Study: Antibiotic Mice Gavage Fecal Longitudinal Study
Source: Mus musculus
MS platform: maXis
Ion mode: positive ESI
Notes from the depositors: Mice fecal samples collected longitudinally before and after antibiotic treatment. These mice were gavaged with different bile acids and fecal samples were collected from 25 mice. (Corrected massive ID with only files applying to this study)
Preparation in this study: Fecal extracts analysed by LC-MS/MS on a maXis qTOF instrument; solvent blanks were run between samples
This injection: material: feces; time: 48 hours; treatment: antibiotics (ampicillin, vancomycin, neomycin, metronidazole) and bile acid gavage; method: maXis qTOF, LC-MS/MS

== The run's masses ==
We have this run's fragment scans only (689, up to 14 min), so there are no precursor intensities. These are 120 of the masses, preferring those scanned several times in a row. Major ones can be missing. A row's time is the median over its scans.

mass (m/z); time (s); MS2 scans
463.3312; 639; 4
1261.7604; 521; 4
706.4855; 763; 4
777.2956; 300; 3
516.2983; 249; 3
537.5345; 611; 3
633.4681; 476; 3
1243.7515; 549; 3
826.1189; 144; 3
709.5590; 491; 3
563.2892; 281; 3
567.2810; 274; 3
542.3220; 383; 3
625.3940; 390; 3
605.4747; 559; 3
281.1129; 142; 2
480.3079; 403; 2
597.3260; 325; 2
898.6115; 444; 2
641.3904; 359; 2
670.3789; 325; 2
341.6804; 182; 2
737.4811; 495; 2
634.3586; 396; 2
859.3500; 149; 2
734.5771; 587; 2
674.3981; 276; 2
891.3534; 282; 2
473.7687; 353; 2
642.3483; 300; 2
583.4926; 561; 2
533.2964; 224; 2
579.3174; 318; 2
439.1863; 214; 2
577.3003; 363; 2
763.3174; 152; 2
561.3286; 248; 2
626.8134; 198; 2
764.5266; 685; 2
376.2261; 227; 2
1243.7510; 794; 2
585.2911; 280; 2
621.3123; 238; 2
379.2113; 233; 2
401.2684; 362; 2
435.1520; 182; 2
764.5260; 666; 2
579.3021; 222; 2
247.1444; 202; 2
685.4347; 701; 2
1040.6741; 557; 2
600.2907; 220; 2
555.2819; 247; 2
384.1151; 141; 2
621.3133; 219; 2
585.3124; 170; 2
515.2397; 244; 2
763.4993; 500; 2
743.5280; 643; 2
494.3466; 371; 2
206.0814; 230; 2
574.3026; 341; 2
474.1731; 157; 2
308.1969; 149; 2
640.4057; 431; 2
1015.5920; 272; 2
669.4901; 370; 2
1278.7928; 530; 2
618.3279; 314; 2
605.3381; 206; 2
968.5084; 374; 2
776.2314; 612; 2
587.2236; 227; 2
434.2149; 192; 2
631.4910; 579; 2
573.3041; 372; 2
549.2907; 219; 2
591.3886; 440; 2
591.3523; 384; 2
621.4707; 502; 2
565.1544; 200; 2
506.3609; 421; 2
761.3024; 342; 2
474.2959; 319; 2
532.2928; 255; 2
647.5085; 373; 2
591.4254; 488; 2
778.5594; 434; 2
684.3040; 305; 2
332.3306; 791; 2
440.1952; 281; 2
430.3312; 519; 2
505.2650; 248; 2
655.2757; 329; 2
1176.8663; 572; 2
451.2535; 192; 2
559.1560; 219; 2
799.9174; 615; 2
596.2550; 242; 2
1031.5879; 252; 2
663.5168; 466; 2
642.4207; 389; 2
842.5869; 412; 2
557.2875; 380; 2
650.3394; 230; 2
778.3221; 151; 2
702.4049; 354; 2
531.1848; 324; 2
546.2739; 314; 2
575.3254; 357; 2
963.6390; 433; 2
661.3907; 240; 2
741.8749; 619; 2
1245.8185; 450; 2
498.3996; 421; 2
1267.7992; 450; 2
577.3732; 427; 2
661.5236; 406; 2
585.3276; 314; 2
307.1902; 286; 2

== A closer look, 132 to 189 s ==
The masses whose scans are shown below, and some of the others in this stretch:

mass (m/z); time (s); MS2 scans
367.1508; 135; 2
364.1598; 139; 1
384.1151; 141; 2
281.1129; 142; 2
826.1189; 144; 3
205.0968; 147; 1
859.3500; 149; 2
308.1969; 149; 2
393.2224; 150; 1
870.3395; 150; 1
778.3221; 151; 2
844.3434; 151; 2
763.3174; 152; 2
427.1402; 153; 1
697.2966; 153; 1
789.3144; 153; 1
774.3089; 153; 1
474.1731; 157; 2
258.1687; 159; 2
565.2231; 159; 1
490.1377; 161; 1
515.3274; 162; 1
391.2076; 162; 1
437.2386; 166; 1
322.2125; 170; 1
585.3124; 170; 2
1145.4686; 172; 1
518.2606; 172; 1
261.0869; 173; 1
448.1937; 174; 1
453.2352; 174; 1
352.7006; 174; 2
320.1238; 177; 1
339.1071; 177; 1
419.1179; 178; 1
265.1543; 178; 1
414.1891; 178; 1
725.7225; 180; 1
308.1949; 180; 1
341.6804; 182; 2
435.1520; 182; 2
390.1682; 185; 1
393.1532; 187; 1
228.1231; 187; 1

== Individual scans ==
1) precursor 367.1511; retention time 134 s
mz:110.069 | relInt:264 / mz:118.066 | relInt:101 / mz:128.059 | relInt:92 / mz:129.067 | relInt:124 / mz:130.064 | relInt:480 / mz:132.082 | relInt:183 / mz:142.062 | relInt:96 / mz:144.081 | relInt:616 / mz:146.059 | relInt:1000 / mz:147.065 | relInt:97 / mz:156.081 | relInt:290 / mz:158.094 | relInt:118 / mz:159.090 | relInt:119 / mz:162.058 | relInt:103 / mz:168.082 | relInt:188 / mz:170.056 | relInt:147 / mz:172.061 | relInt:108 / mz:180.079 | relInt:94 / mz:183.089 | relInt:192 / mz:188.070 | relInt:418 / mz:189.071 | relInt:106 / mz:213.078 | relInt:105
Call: Likely 1-beta-D-Glucopyranosyl-L-tryptophan, NC(Cc1cn(C2OC(CO)C(O)C(O)C2O)c2ccccc12)C(=O)O or a close isomer (C17H22N2O7, [M+H]+).
Peak assignments:
m/z 118.066 C8H8N+
m/z 130.064 C9H8N+
m/z 132.082 C9H10N+
m/z 144.081 C10H10N+
m/z 146.059 C9H8NO+
m/z 156.081 C11H10N+
m/z 168.082 C12H10N+
m/z 172.061 C7H10NO4+
m/z 183.089 C9H13NO3+•
m/z 188.070 C11H10NO2+
m/z 213.078 C13H11NO2+•
Structure candidates for C17H22N2O7 [M+H]+, most likely first:
1-beta-D-Glucopyranosyl-L-tryptophan, NC(Cc1cn(C2OC(CO)C(O)C(O)C2O)c2ccccc12)C(=O)O (0.33)
Tryptophan 2-C-mannoside, NC(Cc1c(C2OC(CO)C(O)C(O)C2O)[nH]c2ccccc12)C(=O)O (0.25)
NC(Cc1c[nH]c2ccccc12)C(=O)OC1C(O)OC(CO)C(O)C1O (0.05)
O=C(O)C(Cc1c[nH]c2ccccc12)NC1OC(CO)C(O)C(O)C1O (0.03)
not listed (0.34)

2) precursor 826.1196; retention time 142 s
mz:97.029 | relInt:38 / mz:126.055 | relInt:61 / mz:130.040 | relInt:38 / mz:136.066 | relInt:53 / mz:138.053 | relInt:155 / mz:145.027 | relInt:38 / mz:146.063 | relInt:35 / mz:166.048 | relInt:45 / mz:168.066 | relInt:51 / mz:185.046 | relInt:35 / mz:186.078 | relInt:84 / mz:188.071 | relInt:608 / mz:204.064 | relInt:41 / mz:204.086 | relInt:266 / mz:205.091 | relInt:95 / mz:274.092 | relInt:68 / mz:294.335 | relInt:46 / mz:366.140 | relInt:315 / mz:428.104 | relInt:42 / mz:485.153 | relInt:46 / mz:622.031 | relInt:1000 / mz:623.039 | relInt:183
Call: Losses from the precursor: C8H13NO5 to 623.039. Fragments with one fitting formula: 168.066 C8H10NO3+, 126.055 C6H8NO2+.

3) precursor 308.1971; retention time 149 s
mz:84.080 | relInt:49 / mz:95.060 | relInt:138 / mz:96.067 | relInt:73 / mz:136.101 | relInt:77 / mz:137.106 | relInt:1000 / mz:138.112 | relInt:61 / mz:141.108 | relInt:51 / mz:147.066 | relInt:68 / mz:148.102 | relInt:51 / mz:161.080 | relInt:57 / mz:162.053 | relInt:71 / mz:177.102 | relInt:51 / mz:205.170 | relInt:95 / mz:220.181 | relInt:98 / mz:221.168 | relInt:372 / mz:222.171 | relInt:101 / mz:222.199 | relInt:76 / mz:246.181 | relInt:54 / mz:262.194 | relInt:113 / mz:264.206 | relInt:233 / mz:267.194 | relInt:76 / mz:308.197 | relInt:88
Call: Ion formula C16H26N3O3+; adduct and structure open. A better scan would help confirm this.

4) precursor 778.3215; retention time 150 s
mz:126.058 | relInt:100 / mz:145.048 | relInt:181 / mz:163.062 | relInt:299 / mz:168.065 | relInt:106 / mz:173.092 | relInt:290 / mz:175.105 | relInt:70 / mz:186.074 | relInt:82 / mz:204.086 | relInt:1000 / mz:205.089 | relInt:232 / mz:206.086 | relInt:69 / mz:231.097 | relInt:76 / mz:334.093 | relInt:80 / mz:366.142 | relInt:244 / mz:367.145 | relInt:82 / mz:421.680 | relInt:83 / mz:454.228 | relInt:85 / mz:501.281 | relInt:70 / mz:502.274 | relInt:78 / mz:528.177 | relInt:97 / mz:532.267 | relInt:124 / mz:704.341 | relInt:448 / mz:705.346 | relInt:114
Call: Fragments with one fitting formula: 173.092 C7H13N2O3+, 168.065 C8H10NO3+.

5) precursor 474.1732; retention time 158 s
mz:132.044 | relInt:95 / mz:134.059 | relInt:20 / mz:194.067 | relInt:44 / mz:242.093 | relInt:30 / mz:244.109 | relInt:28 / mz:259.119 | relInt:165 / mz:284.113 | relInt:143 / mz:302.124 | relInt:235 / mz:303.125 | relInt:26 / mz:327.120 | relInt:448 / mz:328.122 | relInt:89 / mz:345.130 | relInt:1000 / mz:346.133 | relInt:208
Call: [M+H]+ of C20H23N7O7, probably Folinic acid, Nc1nc(=O)c2c([nH]1)NCC(CNc1ccc(C(=O)NC(CCC(=O)O)C(=O)O)cc1)N2C=O.
Peak assignments:
m/z 132.044 C8H6NO+
m/z 194.067 C7H8N5O2+
m/z 259.119 C13H15N4O2+
m/z 345.130 C15H17N6O4+
Structure candidates for C20H23N7O7 [M+H]+, most likely first:
Folinic acid, Nc1nc(=O)c2c([nH]1)NCC(CNc1ccc(C(=O)NC(CCC(=O)O)C(=O)O)cc1)N2C=O (0.75)
CN1C(=O)c2nc(N)nc(=O)n2CC1CNc1ccc(C(=O)NC(CCC(=O)O)C(=O)O)cc1 (0.05)
10-Formyltetrahydrofolate, Nc1nc2c(c(=O)[nH]1)NC(CN(C=O)c1ccc(C(=O)NC(CCC(=O)O)C(=O)O)cc1)CN2 (0.03)
not listed (0.17)

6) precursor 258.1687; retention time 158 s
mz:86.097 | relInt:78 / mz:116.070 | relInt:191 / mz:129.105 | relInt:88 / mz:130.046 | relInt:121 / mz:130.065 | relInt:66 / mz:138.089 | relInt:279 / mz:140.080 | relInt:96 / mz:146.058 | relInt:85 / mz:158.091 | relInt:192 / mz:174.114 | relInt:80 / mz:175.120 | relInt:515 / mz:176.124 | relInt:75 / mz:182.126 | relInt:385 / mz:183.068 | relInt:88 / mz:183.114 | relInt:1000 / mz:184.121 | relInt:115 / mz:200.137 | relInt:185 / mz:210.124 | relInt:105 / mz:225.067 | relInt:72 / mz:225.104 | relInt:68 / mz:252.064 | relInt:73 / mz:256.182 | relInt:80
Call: Best ion formula, uncertain: C13H24NO4+. The call may need more than this one scan. Much of the strong signal is not assigned to this ion.

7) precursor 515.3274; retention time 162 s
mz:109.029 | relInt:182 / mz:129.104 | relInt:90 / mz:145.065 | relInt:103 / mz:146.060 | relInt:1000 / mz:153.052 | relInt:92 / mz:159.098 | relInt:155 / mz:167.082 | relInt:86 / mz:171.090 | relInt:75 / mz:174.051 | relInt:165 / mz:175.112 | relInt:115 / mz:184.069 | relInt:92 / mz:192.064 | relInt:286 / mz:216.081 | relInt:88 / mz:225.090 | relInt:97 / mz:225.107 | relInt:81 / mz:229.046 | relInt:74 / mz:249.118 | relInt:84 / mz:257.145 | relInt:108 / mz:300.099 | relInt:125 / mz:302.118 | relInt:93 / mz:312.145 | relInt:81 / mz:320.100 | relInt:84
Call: Fragments with one fitting formula: 109.029 C6H5O2+.

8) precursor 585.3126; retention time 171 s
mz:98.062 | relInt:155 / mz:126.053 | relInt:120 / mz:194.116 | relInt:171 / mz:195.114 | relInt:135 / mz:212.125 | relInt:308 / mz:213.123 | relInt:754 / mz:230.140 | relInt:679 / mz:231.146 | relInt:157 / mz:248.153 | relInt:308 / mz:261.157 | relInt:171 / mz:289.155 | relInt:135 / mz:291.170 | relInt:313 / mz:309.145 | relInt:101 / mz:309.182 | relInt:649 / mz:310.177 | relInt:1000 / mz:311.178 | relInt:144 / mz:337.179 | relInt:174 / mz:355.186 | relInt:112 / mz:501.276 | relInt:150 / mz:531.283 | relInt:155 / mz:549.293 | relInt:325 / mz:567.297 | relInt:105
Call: Likely formula C27H44N4O10 ([M+H]+, ion C27H45N4O10+).
Peak assignments:
m/z 126.053 C4H6N4O+•
m/z 195.114 C10H15N2O2+
m/z 213.123 C10H17N2O3+
m/z 289.155 C16H21N2O3+
m/z 291.170 C16H23N2O3+
m/z 309.145 C15H21N2O5+
m/z 309.182 C16H25N2O4+
m/z 310.177 C15H24N3O4+
m/z 355.186 C17H27N2O6+
m/z 531.283 C27H39N4O7+ (loss of 3 H2O)
m/z 549.293 C27H41N4O8+ (loss of 2 H2O)
Structure candidates for C27H44N4O10 [M+H]+, most likely first:
CC(C)CC(NCC(=O)C(O)C(O)C(O)CO)C(=O)N1CCCC1C(=O)N1CCCC1C(=O)N1CCCC1C(=O)O (in silico) (0.11)
CCC(C)C(NCC(=O)C(O)C(O)C(O)CO)C(=O)N1CCCC1C(=O)N1CCCC1C(=O)N1CCCC1C(=O)O (in silico) (0.03)
not listed (0.86)

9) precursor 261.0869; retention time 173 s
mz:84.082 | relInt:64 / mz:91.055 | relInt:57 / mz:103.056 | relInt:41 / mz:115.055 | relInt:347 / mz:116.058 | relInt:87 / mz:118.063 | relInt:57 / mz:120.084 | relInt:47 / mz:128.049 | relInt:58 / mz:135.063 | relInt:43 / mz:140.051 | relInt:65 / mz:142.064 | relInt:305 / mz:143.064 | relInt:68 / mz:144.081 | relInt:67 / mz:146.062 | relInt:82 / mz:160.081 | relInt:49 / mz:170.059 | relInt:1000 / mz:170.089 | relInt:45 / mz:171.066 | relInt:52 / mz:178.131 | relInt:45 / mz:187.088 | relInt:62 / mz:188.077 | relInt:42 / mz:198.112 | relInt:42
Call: Likely formula C13H12N2O4 ([M+H]+, ion C13H13N2O4+).
Peak assignments:
m/z 91.055 C7H7+
m/z 115.055 C9H7+
m/z 128.049 C9H6N+
m/z 142.064 C10H8N+
m/z 144.081 C10H10N+
m/z 170.059 C11H8NO+ (loss of C2H5NO3)
Structure candidates for C13H12N2O4 [M+H]+, most likely first:
O=C(O)C1Cc2c([nH]c3ccccc23)C(C(=O)O)N1 (0.20)
ethyl 3-(1H-indol-3-yl)-2-nitroprop-2-enoate, CCOC(=O)C(=Cc1c[nH]c2ccccc12)[N+](=O)[O-] (0.04)
not listed (0.76)

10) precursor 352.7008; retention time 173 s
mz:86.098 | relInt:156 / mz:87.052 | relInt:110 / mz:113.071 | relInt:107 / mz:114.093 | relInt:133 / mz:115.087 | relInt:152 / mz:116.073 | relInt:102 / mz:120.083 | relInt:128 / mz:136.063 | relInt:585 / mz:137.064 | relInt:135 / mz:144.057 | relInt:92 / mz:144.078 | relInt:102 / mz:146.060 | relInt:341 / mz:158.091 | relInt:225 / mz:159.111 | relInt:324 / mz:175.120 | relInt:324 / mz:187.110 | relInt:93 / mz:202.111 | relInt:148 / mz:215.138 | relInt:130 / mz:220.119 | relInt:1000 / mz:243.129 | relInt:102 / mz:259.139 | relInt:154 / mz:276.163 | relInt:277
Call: Fragments with one fitting formula: 115.087 C5H11N2O+, 113.071 C5H9N2O+.

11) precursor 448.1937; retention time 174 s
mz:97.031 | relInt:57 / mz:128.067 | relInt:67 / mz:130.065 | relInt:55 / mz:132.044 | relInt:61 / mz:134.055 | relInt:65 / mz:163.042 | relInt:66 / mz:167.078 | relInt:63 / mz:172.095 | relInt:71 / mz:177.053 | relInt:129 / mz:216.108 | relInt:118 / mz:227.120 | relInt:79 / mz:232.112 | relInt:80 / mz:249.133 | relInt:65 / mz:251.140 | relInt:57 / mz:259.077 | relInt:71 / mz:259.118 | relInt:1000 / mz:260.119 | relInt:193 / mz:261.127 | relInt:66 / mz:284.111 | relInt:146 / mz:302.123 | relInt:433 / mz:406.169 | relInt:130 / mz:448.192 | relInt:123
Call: [M+H]+ of C19H25N7O6; best candidate, uncertain: NC1=NC2NCC(CNc3ccc(C(=O)NC(CCC(=O)O)C(=O)O)cc3)NC2C(=O)N1. A better scan would help confirm this.
Peak assignments:
m/z 130.065 C9H8N+
m/z 132.044 C8H6NO+
m/z 177.053 C6H5N6O+
m/z 216.108 C7H14N5O3+
m/z 249.133 C11H21O6+
m/z 251.140 C13H19N2O3+
m/z 284.111 C9H14N7O4+
m/z 302.123 C11H18N4O6+•
m/z 448.192 C19H26N7O6+ (precursor)
Structure candidates for C19H25N7O6 [M+H]+, most likely first:
NC1=NC2NCC(CNc3ccc(C(=O)NC(CCC(=O)O)C(=O)O)cc3)NC2C(=O)N1 (0.53)
not listed (0.47)

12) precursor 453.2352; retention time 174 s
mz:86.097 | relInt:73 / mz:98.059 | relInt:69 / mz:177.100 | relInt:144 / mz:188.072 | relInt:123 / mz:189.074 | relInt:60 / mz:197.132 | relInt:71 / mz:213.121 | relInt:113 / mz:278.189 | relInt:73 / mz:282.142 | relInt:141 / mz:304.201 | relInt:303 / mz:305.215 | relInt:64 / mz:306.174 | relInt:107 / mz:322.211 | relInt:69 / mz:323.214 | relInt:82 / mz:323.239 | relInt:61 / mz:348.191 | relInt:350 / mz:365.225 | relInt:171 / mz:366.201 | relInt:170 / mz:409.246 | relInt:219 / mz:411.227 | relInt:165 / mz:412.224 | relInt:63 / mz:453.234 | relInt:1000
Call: Best ion formula, uncertain: C21H33N4O7+. A better scan would help confirm this.
Peak assignments:
m/z 86.097 C5H12N+
m/z 98.059 C5H8NO+
m/z 197.132 C15H17+
m/z 278.189 C17H26O3+•
m/z 304.201 C17H26N3O2+
m/z 306.174 C20H22N2O+•
m/z 348.191 C18H26N3O4+
m/z 366.201 C18H28N3O5+ (loss of C3H5NO2)
m/z 409.246 C20H33N4O5+ (loss of CO2)
m/z 453.234 C21H33N4O7+ (precursor)

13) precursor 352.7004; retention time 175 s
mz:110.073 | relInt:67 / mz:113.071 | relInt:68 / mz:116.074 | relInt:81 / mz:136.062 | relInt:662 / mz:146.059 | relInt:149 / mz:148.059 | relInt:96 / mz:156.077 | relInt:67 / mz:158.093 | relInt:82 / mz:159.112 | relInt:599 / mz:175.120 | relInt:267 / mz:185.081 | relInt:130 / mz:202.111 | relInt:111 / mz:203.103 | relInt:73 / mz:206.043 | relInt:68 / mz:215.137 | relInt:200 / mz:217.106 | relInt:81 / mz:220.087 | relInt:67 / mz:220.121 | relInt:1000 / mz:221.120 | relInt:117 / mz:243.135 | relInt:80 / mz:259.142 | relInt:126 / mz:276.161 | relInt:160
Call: Fragments with one fitting formula: 136.062 C5H6N5+, 113.071 C5H9N2O+. Commonly read as 136.062 (protonated adenine), though other structures fit.

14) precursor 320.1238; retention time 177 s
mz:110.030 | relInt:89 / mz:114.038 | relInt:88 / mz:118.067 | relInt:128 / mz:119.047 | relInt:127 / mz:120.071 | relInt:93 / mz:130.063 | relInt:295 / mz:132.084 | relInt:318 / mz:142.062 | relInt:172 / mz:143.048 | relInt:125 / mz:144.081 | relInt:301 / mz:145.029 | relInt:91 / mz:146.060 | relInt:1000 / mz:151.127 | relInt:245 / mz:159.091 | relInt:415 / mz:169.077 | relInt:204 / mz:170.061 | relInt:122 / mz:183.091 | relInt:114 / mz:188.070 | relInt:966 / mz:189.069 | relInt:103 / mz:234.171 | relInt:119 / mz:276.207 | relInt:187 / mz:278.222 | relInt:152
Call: Likely formula C15H17N3O5 ([M+H]+, ion C15H18N3O5+).
Peak assignments:
m/z 119.047 C6H5N3+•
m/z 142.062 C5H8N3O2+
m/z 143.048 C8H5N3+•
m/z 144.081 C10H10N+
m/z 145.029 C9H5O2+
m/z 146.060 C9H8NO+
m/z 159.091 C10H11N2+
m/z 170.061 C11H8NO+
m/z 183.091 C12H11N2+
m/z 188.070 C11H10NO2+
Structure candidates for C15H17N3O5 [M+H]+, most likely first:
O=C(CCC(=O)NC(Cc1c[nH]c2ccccc12)C(=O)O)NO (0.21)
NC(CC(=O)NC(Cc1c[nH]c2ccccc12)C(=O)O)C(=O)O (0.16)
CC(NC(=O)NC(Cc1c[nH]c2ccccc12)C(=O)O)C(=O)O (0.06)
Tryptophyl-Aspartate, NC(Cc1c[nH]c2ccccc12)C(=O)NC(CC(=O)O)C(=O)O (0.06)
aspartyltryptophan, NC(CC(=O)O)C(=O)NC(Cc1c[nH]c2ccccc12)C(=O)O (0.06)
not listed (0.45)

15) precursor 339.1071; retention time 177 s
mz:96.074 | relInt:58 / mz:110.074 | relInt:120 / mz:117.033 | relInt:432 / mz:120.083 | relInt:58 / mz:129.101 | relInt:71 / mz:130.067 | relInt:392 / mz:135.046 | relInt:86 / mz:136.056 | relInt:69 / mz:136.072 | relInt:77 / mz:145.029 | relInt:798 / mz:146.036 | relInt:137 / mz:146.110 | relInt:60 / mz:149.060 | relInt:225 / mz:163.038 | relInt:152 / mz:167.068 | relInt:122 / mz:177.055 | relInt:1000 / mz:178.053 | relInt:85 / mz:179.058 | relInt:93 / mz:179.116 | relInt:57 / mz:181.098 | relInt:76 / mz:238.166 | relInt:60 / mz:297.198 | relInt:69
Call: Likely formula C16H18O8 ([M+H]+, ion C16H19O8+).
Peak assignments:
m/z 117.033 C8H5O+
m/z 145.029 C9H5O2+
m/z 146.036 C9H6O2+•
m/z 149.060 C9H9O2+
m/z 163.038 C9H7O3+
m/z 177.055 C10H9O3+

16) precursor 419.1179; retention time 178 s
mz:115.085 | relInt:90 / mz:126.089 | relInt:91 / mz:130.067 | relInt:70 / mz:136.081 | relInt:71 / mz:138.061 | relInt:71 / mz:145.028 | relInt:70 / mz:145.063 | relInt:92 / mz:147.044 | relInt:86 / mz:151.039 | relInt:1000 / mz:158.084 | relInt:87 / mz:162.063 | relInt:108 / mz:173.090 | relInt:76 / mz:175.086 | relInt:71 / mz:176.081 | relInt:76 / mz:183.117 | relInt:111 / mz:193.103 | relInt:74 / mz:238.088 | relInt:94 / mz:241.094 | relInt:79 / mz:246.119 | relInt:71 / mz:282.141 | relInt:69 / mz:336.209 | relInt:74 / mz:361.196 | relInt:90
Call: No annotation.

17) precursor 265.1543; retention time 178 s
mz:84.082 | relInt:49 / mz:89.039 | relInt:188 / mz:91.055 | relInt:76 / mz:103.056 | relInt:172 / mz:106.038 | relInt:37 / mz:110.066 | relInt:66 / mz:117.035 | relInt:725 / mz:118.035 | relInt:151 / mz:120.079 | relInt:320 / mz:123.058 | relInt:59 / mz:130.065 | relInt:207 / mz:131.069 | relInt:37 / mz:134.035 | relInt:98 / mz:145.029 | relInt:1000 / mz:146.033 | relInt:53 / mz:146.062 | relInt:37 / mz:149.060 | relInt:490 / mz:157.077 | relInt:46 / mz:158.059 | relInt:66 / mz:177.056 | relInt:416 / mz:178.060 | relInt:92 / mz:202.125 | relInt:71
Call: Likely formula C14H20N2O3 ([M+H]+, ion C14H21N2O3+). A better scan would help confirm this.
Peak assignments:
m/z 89.039 C7H5+
m/z 130.065 C9H8N+
m/z 145.029 C9H5O2+
m/z 149.060 C9H9O2+

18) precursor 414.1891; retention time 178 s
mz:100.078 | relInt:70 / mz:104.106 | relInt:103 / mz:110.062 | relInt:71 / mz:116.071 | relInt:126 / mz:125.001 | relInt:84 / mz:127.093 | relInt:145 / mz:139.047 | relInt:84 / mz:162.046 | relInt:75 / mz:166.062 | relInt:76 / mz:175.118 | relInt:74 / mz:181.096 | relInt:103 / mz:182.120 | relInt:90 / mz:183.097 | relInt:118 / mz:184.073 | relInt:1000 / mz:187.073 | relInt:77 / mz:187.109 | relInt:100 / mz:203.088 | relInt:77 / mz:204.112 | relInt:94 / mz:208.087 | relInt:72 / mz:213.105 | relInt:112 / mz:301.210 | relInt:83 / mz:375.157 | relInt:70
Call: Fragments with one fitting formula: 116.071 C5H10NO2+.

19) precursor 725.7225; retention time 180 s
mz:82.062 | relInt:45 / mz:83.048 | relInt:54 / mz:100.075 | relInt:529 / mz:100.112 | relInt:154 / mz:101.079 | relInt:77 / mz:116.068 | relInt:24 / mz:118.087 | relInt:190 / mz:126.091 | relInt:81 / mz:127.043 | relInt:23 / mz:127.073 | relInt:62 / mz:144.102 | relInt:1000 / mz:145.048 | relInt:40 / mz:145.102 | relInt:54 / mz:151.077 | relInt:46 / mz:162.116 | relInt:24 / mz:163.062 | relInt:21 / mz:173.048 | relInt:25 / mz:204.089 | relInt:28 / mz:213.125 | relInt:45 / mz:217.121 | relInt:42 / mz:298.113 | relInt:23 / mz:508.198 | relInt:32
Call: Fragments with one fitting formula: 145.102 C11H13+, 144.102 C7H14NO2+, 100.112 C6H14N+.

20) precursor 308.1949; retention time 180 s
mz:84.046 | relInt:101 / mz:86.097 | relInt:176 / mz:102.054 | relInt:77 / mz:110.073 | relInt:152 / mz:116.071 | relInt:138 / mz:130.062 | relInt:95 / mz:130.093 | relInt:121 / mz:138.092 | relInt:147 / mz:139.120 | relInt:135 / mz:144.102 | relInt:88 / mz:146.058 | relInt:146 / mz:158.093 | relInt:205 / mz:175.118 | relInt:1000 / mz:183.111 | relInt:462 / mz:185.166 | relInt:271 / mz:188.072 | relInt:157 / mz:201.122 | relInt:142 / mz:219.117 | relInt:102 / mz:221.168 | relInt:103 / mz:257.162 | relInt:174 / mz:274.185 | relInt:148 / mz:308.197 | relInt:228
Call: Fragments with one fitting formula: 144.102 C7H14NO2+, 138.092 C8H12NO+, 116.071 C5H10NO2+.

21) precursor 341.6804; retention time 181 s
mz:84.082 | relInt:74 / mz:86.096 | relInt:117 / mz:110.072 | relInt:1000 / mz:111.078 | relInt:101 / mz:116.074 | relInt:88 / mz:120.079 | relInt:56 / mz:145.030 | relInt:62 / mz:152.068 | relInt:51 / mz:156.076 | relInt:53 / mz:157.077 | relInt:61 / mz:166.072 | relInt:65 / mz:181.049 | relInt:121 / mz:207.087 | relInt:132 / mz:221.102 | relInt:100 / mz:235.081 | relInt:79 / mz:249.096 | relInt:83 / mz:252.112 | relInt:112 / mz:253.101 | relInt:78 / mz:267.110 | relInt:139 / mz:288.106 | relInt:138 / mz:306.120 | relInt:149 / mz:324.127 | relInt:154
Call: Fragments with one fitting formula: 86.096 C5H12N+.

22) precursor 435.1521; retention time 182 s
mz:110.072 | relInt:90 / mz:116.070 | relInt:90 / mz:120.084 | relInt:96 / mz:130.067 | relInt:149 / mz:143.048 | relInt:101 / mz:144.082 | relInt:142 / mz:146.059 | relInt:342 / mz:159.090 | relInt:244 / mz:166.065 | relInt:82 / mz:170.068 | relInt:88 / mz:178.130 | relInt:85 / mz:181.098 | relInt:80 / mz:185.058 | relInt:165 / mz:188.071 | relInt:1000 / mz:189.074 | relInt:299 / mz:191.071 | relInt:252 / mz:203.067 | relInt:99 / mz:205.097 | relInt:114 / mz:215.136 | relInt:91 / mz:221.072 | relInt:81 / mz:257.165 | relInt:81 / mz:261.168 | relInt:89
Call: Fragments with one fitting formula: 116.070 C5H10NO2+.

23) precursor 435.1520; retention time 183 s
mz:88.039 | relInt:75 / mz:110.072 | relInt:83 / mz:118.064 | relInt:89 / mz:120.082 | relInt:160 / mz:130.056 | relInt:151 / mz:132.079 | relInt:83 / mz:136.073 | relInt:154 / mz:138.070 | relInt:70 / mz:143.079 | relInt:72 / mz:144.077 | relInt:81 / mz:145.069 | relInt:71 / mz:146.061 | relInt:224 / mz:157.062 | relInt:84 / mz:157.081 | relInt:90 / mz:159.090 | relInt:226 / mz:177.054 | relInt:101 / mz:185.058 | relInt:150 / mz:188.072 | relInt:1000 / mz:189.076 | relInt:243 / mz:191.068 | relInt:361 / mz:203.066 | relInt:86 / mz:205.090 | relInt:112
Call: Fragments with one fitting formula: 88.039 C3H6NO2+.

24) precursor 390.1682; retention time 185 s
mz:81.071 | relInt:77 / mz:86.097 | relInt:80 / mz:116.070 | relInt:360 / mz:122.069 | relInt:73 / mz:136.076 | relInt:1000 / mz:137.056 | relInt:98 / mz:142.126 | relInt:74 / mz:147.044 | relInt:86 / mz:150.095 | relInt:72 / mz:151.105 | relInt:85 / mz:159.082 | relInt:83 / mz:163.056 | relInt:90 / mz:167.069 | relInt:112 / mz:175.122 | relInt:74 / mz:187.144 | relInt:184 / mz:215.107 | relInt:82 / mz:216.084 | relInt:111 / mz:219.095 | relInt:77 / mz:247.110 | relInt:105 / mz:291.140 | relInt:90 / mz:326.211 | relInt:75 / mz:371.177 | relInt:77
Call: Fragments with one fitting formula: 136.076 C8H10NO+, 116.070 C5H10NO2+, 86.097 C5H12N+. Commonly read as 136.076 (tyrosine immonium), though other structures fit.

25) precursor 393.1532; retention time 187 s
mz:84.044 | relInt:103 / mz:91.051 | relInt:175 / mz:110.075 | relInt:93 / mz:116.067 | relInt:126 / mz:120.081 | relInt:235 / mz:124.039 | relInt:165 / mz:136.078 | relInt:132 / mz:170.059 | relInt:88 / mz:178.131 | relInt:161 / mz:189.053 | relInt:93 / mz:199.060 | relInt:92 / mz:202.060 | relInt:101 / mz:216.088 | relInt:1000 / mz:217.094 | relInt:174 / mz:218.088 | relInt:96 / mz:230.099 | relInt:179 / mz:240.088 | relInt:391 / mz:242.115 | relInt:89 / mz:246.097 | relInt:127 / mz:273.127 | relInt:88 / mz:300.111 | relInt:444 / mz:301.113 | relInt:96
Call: Best ion formula, uncertain: C16H21N6O6+. A better scan would help confirm this.
Peak assignments:
m/z 84.044 C4H6NO+
m/z 91.051 C2H7N2O2+
m/z 120.081 C8H10N+
m/z 124.039 C6H6NO2+
m/z 199.060 C9H11O5+
m/z 202.060 C8H6N6O+•
m/z 216.088 C10H10N5O+
m/z 218.088 C6H12N5O4+
m/z 240.088 C12H10N5O+
m/z 246.097 C10H16NO6+
Structure candidates for C16H20N6O6 [M+H]+, most likely first:
COC(=O)NC(C(=O)OC)C(O)Cc1c(C)nc2n(C)c3nc[nH]c3c(=O)n12 (0.25)
not listed (0.75)

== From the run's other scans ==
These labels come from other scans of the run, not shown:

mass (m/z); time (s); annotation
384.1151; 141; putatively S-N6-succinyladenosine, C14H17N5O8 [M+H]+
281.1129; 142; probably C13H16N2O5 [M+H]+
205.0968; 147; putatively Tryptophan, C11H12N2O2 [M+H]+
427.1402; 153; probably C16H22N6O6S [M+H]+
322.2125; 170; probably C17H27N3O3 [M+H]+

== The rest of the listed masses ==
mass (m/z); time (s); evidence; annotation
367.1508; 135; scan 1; likely 1-beta-D-Glucopyranosyl-L-tryptophan or an isomer, C17H22N2O7 [M+H]+
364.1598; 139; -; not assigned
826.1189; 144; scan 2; not assigned
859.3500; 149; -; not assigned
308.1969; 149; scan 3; probably C16H26N3O3+
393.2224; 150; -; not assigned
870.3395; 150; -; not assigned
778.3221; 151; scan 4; not assigned
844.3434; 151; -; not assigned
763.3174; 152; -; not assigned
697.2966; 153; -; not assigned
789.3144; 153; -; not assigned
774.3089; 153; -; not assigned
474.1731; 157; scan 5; likely Folinic acid, C20H23N7O7 [M+H]+
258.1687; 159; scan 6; tentatively C13H24NO4+ (the spectrum may be mixed)
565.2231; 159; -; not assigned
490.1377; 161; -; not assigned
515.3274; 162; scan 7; not assigned
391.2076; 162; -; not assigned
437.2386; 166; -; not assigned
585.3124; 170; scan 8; probably C27H44N4O10 [M+H]+
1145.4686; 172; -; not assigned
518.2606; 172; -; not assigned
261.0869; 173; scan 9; probably C13H12N2O4 [M+H]+
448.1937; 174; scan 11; tentatively NC1=NC2NCC(CNc3ccc(C(=O)NC(CCC(=O)O)C(=O)O)cc3)NC2C(=O)N1, C19H25N7O6 [M+H]+
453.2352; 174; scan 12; tentatively C21H33N4O7+
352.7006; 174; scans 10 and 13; not assigned
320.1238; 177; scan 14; probably C15H17N3O5 [M+H]+
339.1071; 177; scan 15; probably C16H18O8 [M+H]+
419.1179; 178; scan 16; not assigned
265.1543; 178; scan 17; probably C14H20N2O3 [M+H]+
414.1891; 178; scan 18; not assigned
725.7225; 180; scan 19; not assigned
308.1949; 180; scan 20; not assigned
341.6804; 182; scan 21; not assigned
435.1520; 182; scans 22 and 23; not assigned
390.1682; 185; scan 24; not assigned
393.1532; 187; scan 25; tentatively C16H21N6O6+
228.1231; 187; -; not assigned